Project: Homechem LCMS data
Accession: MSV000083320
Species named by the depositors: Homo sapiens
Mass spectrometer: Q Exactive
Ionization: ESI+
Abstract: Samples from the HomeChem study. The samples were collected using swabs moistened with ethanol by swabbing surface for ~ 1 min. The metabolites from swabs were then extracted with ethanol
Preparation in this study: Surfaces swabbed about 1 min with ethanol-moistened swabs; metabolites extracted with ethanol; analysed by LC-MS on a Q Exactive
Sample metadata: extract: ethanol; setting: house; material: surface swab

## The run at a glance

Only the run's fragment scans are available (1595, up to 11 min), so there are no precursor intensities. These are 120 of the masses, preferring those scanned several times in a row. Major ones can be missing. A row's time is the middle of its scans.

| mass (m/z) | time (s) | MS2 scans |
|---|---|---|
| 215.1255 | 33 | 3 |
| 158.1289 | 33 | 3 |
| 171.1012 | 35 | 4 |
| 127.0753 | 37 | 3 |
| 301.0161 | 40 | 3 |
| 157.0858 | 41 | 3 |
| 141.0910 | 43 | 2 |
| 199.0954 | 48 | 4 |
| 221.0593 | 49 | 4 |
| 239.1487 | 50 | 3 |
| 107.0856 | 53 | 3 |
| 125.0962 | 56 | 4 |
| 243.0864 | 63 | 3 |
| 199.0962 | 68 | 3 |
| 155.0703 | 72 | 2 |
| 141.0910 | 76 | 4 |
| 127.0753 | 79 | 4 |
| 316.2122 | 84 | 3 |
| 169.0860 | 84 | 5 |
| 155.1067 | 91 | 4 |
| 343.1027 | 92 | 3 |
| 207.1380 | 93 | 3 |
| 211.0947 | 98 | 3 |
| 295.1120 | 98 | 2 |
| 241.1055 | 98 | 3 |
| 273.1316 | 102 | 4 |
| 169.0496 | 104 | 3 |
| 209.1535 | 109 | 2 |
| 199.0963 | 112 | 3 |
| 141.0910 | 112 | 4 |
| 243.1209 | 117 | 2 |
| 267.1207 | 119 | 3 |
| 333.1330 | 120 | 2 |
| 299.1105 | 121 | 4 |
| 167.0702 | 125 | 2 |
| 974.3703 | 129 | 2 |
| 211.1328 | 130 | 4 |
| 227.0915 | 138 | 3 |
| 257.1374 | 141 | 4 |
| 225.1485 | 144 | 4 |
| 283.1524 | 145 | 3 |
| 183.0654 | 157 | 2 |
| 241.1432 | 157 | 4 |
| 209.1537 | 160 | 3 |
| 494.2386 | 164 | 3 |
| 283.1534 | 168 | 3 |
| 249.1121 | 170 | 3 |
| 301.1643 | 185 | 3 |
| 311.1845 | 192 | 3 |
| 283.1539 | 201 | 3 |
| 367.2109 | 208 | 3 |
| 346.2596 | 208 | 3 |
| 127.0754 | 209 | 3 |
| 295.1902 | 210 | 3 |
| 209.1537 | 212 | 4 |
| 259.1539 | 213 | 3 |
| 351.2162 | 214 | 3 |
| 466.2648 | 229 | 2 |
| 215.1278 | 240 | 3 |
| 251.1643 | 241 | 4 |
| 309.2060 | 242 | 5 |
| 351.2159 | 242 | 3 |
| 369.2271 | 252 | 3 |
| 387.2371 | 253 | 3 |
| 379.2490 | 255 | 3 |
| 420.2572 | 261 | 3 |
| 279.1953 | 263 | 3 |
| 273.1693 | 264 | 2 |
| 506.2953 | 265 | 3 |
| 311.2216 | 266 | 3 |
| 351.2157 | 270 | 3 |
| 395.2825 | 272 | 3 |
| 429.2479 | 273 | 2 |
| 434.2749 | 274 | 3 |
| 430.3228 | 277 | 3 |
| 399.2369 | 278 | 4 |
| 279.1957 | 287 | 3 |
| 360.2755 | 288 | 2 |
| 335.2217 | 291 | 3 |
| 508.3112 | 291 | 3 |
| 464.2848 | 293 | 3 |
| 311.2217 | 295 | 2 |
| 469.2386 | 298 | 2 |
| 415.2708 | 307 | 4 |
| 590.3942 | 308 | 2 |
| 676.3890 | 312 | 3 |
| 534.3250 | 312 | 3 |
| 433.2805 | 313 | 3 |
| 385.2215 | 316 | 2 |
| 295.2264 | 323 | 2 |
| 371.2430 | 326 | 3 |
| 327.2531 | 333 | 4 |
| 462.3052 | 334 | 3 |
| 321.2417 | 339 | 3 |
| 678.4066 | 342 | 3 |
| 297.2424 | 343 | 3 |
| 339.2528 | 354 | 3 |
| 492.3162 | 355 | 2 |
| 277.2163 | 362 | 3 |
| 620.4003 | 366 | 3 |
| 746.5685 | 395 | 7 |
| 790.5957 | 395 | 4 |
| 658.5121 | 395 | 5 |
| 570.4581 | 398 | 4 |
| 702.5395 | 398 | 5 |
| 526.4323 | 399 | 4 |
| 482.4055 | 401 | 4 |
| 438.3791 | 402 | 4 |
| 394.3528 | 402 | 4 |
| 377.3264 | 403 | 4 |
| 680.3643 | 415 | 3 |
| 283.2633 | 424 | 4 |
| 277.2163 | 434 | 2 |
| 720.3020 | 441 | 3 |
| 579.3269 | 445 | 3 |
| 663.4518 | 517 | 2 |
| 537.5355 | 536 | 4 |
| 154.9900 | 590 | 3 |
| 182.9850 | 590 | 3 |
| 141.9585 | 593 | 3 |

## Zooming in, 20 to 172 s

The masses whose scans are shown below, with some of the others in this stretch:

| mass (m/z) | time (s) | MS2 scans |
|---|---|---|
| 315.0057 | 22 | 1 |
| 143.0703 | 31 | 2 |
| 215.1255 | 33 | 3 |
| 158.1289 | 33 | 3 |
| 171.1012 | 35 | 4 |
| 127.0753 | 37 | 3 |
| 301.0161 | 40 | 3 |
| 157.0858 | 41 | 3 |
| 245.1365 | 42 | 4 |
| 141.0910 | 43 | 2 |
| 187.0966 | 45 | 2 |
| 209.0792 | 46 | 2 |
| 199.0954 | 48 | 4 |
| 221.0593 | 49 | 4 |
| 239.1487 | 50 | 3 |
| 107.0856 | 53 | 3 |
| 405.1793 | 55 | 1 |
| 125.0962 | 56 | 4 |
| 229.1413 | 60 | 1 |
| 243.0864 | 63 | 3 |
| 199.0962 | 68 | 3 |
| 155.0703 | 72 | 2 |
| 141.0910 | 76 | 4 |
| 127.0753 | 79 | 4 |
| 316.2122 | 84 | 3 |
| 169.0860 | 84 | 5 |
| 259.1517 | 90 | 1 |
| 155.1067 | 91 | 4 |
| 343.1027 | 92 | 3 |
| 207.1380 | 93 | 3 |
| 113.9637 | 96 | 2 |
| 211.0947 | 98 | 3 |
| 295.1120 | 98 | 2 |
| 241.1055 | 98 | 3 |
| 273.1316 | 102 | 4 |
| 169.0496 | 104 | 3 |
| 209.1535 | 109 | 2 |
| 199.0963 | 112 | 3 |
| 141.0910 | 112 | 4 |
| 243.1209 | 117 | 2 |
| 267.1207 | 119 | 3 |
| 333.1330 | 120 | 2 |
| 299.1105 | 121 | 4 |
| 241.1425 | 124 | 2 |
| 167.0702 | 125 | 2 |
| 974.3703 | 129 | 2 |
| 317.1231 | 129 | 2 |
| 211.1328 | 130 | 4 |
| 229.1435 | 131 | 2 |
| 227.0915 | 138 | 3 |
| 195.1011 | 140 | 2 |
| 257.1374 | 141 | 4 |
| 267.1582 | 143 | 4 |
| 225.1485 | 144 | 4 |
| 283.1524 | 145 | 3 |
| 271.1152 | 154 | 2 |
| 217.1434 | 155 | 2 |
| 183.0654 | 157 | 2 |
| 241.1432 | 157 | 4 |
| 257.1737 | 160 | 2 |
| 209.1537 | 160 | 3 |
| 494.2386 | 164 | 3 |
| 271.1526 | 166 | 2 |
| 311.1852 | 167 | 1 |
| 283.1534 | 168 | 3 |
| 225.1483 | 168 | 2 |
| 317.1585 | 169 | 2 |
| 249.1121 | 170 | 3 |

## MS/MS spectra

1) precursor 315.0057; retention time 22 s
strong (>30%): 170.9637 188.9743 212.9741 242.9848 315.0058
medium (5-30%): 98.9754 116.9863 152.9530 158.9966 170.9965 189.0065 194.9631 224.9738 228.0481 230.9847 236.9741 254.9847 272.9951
Reads as inorganic or metal-containing ion.

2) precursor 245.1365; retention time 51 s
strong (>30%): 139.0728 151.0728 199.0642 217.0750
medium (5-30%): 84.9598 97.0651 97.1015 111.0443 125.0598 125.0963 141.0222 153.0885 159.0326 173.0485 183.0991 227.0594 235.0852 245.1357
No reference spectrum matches. Formula: undetermined. Low-mass fragments fit 125.0598 C7H9O2+.

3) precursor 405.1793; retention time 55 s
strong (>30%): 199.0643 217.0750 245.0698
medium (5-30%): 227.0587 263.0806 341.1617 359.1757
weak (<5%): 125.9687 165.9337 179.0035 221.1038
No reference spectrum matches. Candidate ion formulas, none certain: C16H29N4O6S+ 0.08.

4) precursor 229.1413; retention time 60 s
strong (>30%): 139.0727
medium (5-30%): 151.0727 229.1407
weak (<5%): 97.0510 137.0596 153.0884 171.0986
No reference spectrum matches. Candidate ion formulas, none certain: C10H22NaO4+ 0.15.

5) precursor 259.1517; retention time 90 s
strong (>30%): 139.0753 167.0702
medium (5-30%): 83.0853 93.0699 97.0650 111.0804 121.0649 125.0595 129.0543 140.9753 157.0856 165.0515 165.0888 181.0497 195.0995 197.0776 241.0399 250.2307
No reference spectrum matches. Formula: undetermined. Low-mass fragments fit 93.0699 C7H9+, 83.0853 C6H11+.

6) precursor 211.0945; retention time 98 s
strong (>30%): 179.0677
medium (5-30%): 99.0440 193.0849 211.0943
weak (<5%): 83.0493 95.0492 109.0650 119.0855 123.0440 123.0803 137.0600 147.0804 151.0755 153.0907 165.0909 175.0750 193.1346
Tentative composition C9H16NaO4+. A better scan would help confirm this.
Assigned peaks:
99.0440 C5H7O2+
179.0677 C8H12NaO3+ (CH4O lost)
211.0943 C9H16NaO4+ precursor

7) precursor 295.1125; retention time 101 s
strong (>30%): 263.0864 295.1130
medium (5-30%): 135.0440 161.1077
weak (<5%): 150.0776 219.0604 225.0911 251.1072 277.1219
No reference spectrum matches. Formula: undetermined. Mass differences fit CH4O to 263.0864. Low-mass fragments fit 161.1077 C10H13N2+.

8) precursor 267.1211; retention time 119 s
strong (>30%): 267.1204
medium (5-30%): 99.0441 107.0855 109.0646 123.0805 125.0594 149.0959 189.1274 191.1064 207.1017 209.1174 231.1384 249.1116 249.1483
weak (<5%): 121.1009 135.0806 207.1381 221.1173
C12H20NaO5+; most likely C12H20O5 as [M+Na]+. No structure assigned.
Assigned peaks:
99.0441 C5H7O2+
107.0855 C8H11+
109.0646 C7H9O+
125.0594 C7H9O2+
149.0959 C10H13O+
191.1064 C12H15O2+
207.1017 C12H15O3+
209.1174 C12H17O3+
267.1204 C12H20NaO5+ precursor

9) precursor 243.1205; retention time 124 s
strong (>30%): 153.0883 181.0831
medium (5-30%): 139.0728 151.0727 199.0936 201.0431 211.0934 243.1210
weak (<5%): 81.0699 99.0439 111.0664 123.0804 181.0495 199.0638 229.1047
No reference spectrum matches. Candidate ion formulas, none certain: C10H20NaO5+ 0.08. Mass differences fit CH4O to 211.0934.

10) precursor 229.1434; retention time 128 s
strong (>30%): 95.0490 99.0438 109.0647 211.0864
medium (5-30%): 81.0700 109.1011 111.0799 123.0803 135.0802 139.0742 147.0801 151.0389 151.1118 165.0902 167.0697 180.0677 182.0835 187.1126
C12H21O4+; most likely C12H20O4 as [M+H]+. No structure assigned.
Assigned peaks:
81.0700 C6H9+
95.0490 C6H7O+
99.0438 C5H7O2+
109.0647 C7H9O+
109.1011 C8H13+
111.0799 C7H11O+
147.0801 C10H11O+
151.1118 C10H15O+ (C2H6O3 lost)
165.0902 C10H13O2+
167.0697 C9H11O3+

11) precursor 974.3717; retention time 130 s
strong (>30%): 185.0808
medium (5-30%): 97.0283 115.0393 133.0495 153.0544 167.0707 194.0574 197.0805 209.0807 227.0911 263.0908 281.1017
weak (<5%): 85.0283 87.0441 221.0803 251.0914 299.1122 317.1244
Tentative composition C40H64NO26+.
Assigned peaks:
97.0283 C5H5O2+
115.0393 C5H7O3+
133.0495 C5H9O4+
153.0544 C8H9O3+
167.0707 C9H11O3+
185.0808 C9H13O4+
197.0805 C10H13O4+
209.0807 C11H13O4+
227.0911 C11H15O5+
251.0914 C13H15O5+
263.0908 C14H15O5+
281.1017 C14H17O6+

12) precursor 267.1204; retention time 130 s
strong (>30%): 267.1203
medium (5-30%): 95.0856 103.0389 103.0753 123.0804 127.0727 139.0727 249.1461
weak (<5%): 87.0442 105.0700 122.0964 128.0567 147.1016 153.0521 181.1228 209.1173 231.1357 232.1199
C12H20NaO5+; most likely C12H20O5 as [M+Na]+. No structure assigned. A better scan would help confirm this.
Assigned peaks:
87.0442 C4H7O2+
95.0856 C7H11+
103.0389 C4H7O3+
103.0753 C5H11O2+
105.0700 C8H9+
127.0727 C5H12NaO2+
139.0727 C6H12NaO2+
147.1016 C7H15O3+
153.0521 C6H10NaO3+
181.1228 C11H17O2+ (CH3NaO3 lost)
209.1173 C12H17O3+
267.1203 C12H20NaO5+ precursor

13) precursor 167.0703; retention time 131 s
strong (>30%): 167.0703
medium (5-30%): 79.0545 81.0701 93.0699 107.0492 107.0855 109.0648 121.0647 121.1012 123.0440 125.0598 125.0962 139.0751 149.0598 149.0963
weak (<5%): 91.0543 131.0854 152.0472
C9H11O3+; most likely C9H10O3 as [M+H]+. No structure assigned.
Assigned peaks:
79.0545 C6H7+ (C3H4O3 lost)
81.0701 C6H9+ (C3H2O3 lost)
91.0543 C7H7+ (C2H4O3 lost)
93.0699 C7H9+ (C2H2O3 lost)
107.0492 C7H7O+ (C2H4O2 lost)
109.0648 C7H9O+ (C2H2O2 lost)
121.0647 C8H9O+ (CH2O2 lost)
123.0440 C7H7O2+ (C2H4O lost)
125.0598 C7H9O2+ (C2H2O lost)
139.0751 C8H11O2+ (CO lost)
149.0598 C9H9O2+ (H2O lost)
152.0472 C8H8O3+•
167.0703 C9H11O3+ precursor

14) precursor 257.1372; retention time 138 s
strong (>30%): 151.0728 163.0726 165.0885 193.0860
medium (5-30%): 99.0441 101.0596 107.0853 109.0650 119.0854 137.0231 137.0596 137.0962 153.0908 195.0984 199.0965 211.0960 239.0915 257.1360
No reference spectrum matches. Formula: undetermined. Mass differences fit C2H6O to 211.0960. Low-mass fragments fit 137.0962 C9H13O+, 119.0854 C9H11+, 109.0650 C7H9O+, 107.0853 C8H11+, 101.0596 C5H9O2+, 99.0441 C5H7O2+.

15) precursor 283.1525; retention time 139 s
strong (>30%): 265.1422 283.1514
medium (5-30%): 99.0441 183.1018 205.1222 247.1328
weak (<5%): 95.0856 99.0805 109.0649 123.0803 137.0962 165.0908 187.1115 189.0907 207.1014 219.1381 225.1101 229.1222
Tentative composition C13H24NaO5+. A better scan would help confirm this.

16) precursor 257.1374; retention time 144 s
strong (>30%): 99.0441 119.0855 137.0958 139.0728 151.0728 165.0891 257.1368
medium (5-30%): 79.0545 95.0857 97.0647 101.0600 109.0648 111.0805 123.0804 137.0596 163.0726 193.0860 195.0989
C13H21O5+; most likely C13H20O5 as [M+H]+. No structure assigned. A better scan would help confirm this.
Assigned peaks:
79.0545 C6H7+
95.0857 C7H11+
97.0647 C6H9O+
99.0441 C5H7O2+
101.0600 C5H9O2+
109.0648 C7H9O+
111.0805 C7H11O+
119.0855 C9H11+
137.0596 C8H9O2+
137.0958 C9H13O+
193.0860 C11H13O3+
257.1368 C13H21O5+ precursor

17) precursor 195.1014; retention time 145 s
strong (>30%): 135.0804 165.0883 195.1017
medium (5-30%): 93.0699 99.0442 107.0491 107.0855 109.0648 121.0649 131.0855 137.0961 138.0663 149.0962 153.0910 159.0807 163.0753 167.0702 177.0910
Ion formula C11H15O3+; adduct and structure open.
Assigned peaks:
93.0699 C7H9+
99.0442 C5H7O2+ (C6H8O lost)
107.0491 C7H7O+ (C4H8O2 lost)
107.0855 C8H11+ (C3H4O3 lost)
109.0648 C7H9O+ (C4H6O2 lost)
121.0649 C8H9O+ (C3H6O2 lost)
131.0855 C10H11+ (CH2O2 + H2O lost)
137.0961 C9H13O+ (C2H2O2 lost)
149.0962 C10H13O+ (CH2O2 lost)
153.0910 C9H13O2+ (C2H2O lost)
159.0807 C11H11O+ (2 H2O lost)
163.0753 C10H11O2+ (CH4O lost)
167.0702 C9H11O3+ (C2H4 lost)
177.0910 C11H13O2+ (H2O lost)
195.1017 C11H15O3+ precursor

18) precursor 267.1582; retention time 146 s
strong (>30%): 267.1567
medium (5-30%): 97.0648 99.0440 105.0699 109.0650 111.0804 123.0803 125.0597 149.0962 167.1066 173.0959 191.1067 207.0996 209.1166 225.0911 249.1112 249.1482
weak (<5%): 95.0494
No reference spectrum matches. Candidate ion formulas, none certain: C15H23O4+ 0.78. If C15H23O4+: assigned product ions: 249.1482 C15H21O3+, 209.1166 C12H17O3+, 191.1067 C12H15O2+, 173.0959 C12H13O+, 167.1066 C10H15O2+, 149.0962 C10H13O+, 125.0597 C7H9O2+, 111.0804 C7H11O+, 109.0650 C7H9O+, 105.0699 C8H9+, 99.0440 C5H7O2+, 97.0648 C6H9O+, 95.0494 C6H7O+. Mass differences fit H2O to 249.1482.

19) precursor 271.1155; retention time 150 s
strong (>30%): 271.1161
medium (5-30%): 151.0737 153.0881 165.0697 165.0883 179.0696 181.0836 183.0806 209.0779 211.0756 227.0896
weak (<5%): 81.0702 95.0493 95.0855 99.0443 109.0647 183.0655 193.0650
Tentative composition C11H20NaO6+. Another ion of the same compound would help confirm this.
Assigned peaks:
81.0702 C6H9+
95.0493 C6H7O+
95.0855 C7H11+
99.0443 C5H7O2+
109.0647 C7H9O+
151.0737 C7H12NaO2+
153.0881 C7H14NaO2+
165.0883 C8H14NaO2+
179.0696 C10H11O3+
181.0836 C8H14NaO3+ (C3H6O3 lost)
183.0655 C9H11O4+
209.0779 C9H14NaO4+ (C2H6O2 lost)
227.0896 C9H16NaO5+ (C2H4O lost)
271.1161 C11H20NaO6+ precursor

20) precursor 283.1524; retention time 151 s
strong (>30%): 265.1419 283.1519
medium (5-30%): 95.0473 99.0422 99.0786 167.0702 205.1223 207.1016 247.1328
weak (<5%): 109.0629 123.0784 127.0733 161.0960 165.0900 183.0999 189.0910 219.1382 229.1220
Tentative composition C13H24NaO5+. A better scan would help confirm this.
Assigned peaks:
95.0473 C4H8NaO+
99.0422 C3H8NaO2+
109.0629 C5H10NaO+
127.0733 C5H12NaO2+
161.0960 C11H13O+
183.0999 C8H16NaO3+
205.1223 C13H17O2+
265.1419 C13H22NaO4+ (H2O lost)
283.1519 C13H24NaO5+ precursor

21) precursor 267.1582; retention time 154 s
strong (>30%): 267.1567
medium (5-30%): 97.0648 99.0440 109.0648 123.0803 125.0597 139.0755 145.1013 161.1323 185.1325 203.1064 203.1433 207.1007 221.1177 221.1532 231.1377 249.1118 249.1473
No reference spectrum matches. Formula: undetermined. Mass differences fit H2O to 249.1473, 2 H2O to 231.1377, CH2O2 to 221.1532, CH2O2 + H2O to 203.1433. Low-mass fragments fit 161.1323 C12H17+, 145.1013 C11H13+, 139.0755 C8H11O2+, 125.0597 C7H9O2+, 109.0648 C7H9O+, 99.0440 C5H7O2+, 97.0648 C6H9O+.

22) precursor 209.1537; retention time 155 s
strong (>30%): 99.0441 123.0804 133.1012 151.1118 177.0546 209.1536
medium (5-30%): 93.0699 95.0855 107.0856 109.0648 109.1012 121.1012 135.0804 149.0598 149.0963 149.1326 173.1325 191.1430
C13H21O2+; most likely C13H20O2 as [M+H]+. No structure assigned.
Assigned peaks:
93.0699 C7H9+
95.0855 C7H11+
99.0441 C5H7O2+
107.0856 C8H11+
109.0648 C7H9O+
109.1012 C8H13+
133.1012 C10H13+ (C3H8O2 lost)
149.0963 C10H13O+ (C3H8O lost)
149.1326 C11H17+ (C2H4O2 lost)
151.1118 C10H15O+ (C3H6O lost)
173.1325 C13H17+ (2 H2O lost)
191.1430 C13H19O+ (H2O lost)
209.1536 C13H21O2+ precursor
Possible structures for C13H20O2 [M+H]+ (probability):
CC(=O)C=CC12OC1(C)CCCC2(C)C, p=0.22
3,5,5-trimethyl-4-(3-oxobutyl)cyclohex-2-en-1-one, CC(=O)CCC1C(C)=CC(=O)CC1(C)C, p=0.09
not listed, p=0.69

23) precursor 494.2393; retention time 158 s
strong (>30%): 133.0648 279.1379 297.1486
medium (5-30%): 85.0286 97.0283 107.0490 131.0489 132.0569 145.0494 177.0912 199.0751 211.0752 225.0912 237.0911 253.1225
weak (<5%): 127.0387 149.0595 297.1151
C25H36NO9+; most likely C25H32O9 as [M+NH4]+. No structure assigned. Likely class: Lignan glycosides.
Assigned peaks:
85.0286 C4H5O2+
97.0283 C5H5O2+
107.0490 C7H7O+
127.0387 C6H7O3+
131.0489 C9H7O+
133.0648 C9H9O+
145.0494 C6H9O4+
149.0595 C9H9O2+
177.0912 C11H13O2+
199.0751 C13H11O2+
211.0752 C14H11O2+
225.0912 C15H13O2+
237.0911 C16H13O2+
253.1225 C17H17O2+
297.1486 C19H21O3+
Possible structures for C25H32O9 [M+NH4]+ (probability):
OCC1OC(Oc2ccc3cc2Oc2ccc(cc2)CCC(O)CC(O)CC3)C(O)C(O)C1O (in silico), p=0.10
not listed, p=0.90

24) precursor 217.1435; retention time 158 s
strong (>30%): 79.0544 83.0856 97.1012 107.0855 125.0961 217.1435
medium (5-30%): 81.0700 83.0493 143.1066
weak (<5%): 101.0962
Tentatively the lipid MG 8:0;O (C11H22O5, [M+H-H2O]+).
Assigned peaks:
79.0544 C6H7+
81.0700 C6H9+
83.0493 C5H7O+
83.0856 C6H11+
97.1012 C7H13+
107.0855 C8H11+
143.1066 C8H15O2+ (C3H6O2 lost)
217.1435 C11H21O4+ precursor

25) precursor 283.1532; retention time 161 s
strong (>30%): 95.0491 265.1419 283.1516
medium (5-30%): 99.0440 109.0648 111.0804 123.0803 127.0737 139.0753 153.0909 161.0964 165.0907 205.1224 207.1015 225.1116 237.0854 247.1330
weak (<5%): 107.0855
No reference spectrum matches. Formula: undetermined. Mass differences fit H2O to 265.1419, 2 H2O to 247.1330. Low-mass fragments fit 111.0804 C7H11O+, 109.0648 C7H9O+, 107.0855 C8H11+, 99.0440 C5H7O2+, 95.0491 C6H7O+.

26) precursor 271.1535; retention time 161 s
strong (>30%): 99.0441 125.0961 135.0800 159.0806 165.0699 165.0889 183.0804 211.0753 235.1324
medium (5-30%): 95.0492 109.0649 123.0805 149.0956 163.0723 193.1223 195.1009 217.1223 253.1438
C14H23O5+; most likely C14H22O5 as [M+H]+. No structure assigned.
Assigned peaks:
95.0492 C6H7O+
99.0441 C5H7O2+
109.0649 C7H9O+
149.0956 C10H13O+
159.0806 C11H11O+
183.0804 C13H11O+
193.1223 C12H17O2+ (C2H6O3 lost)
195.1009 C11H15O3+ (C3H8O2 lost)
217.1223 C14H17O2+ (3 H2O lost)
235.1324 C14H19O3+ (2 H2O lost)
253.1438 C14H21O4+ (H2O lost)

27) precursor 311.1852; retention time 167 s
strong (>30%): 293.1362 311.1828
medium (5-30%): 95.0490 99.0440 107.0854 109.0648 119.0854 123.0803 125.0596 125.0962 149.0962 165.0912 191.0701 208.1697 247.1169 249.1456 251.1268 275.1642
Tentative composition C17H27O5+. A better scan would help confirm this.
Assigned peaks:
95.0490 C6H7O+
99.0440 C5H7O2+
107.0854 C8H11+
109.0648 C7H9O+
119.0854 C9H11+
125.0596 C7H9O2+
149.0962 C10H13O+
165.0912 C10H13O2+
275.1642 C17H23O3+ (2 H2O lost)
311.1828 C17H27O5+ precursor

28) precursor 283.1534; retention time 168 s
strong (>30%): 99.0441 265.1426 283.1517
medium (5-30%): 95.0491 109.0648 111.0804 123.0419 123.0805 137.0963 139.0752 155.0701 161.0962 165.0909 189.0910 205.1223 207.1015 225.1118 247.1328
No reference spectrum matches. Formula: undetermined. Mass differences fit H2O to 265.1426, 2 H2O to 247.1328, C6H10O4 to 137.0963. Low-mass fragments fit 155.0701 C8H11O3+, 137.0963 C9H13O+, 111.0804 C7H11O+, 109.0648 C7H9O+, 99.0441 C5H7O2+, 95.0491 C6H7O+.

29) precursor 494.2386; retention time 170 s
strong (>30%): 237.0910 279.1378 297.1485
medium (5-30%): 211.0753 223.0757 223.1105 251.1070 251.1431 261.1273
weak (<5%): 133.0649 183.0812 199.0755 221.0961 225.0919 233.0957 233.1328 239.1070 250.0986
Ion formula C25H36NO9+; adduct and structure open.
Assigned peaks:
199.0755 C13H11O2+
211.0753 C14H11O2+
221.0961 C16H13O+
223.0757 C15H11O2+
237.0910 C16H13O2+
251.1070 C17H15O2+
251.1431 C18H19O+
261.1273 C19H17O+
297.1485 C19H21O3+

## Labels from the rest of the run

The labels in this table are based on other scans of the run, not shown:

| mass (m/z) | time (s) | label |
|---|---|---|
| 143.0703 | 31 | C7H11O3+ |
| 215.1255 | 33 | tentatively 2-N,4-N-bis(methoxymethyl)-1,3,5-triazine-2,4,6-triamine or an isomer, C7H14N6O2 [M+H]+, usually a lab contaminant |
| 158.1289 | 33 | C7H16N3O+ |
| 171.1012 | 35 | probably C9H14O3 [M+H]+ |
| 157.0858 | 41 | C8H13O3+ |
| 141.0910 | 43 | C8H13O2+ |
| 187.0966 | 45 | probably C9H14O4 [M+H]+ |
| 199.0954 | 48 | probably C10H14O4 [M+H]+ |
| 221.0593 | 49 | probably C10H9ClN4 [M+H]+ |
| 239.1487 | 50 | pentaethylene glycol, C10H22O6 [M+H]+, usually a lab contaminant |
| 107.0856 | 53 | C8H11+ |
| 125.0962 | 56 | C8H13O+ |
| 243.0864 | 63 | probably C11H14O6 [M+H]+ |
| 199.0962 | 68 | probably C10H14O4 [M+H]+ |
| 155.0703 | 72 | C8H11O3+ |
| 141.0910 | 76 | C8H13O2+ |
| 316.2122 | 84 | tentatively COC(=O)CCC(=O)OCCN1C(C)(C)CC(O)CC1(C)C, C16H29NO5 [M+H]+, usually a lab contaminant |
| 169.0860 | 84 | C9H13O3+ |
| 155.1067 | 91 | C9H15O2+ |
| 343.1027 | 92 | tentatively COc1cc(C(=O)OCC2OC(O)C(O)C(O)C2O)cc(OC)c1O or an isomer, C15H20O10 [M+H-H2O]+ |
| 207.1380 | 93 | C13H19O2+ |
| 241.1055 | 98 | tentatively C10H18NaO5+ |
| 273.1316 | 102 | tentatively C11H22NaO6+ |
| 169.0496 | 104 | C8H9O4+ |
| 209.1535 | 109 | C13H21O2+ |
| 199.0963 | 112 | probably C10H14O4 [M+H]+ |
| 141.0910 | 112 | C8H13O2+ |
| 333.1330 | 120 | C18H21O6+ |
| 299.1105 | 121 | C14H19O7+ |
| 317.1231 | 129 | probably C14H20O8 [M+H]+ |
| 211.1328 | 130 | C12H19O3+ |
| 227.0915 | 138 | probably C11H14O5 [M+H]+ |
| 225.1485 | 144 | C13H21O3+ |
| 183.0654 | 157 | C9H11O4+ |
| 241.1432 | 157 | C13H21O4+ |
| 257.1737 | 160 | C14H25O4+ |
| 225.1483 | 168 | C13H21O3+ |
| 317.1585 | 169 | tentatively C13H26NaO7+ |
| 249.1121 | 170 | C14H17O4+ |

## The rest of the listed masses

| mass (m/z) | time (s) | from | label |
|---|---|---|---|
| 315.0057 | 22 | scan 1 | probably an inorganic or metal-containing ion |
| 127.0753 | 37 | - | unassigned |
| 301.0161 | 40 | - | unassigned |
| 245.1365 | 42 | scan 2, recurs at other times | unassigned (perhaps background, or a peak's tail) |
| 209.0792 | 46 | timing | probably [M+Na]+ of the molecule that gives 187.0966 (C9H14O4) |
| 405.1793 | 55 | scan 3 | unassigned |
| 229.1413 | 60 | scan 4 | unassigned |
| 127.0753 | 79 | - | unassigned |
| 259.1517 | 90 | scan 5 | unassigned |
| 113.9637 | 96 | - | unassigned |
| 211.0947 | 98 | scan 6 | tentatively C9H16NaO4+ |
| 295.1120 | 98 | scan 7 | unassigned |
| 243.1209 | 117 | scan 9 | unassigned |
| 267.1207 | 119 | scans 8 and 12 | probably C12H20O5 [M+Na]+ |
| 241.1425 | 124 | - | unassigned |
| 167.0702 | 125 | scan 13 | probably C9H10O3 [M+H]+ |
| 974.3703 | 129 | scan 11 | tentatively C40H64NO26+ |
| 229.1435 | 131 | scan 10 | probably C12H20O4 [M+H]+ |
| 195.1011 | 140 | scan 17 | C11H15O3+ |
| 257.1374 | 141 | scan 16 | probably C13H20O5 [M+H]+ |
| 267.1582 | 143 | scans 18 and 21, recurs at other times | unassigned (perhaps background, or a peak's tail) |
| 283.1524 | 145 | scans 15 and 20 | tentatively C13H24NaO5+ |
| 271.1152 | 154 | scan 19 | tentatively C11H20NaO6+ |
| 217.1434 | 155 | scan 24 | tentatively MG 8:0;O, C11H22O5 [M+H-H2O]+ |
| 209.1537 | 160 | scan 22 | probably C13H20O2 [M+H]+ |
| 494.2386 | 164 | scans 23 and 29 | probably C25H32O9 [M+NH4]+ |
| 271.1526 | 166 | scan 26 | probably C14H22O5 [M+H]+ |
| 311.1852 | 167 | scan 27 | tentatively C17H27O5+ |
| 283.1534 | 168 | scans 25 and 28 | unassigned |

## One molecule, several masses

- At 45 s, 2 masses probably come from one molecule, C9H14O4: 187.0966 [M+H]+ and 209.0792 [M+Na]+.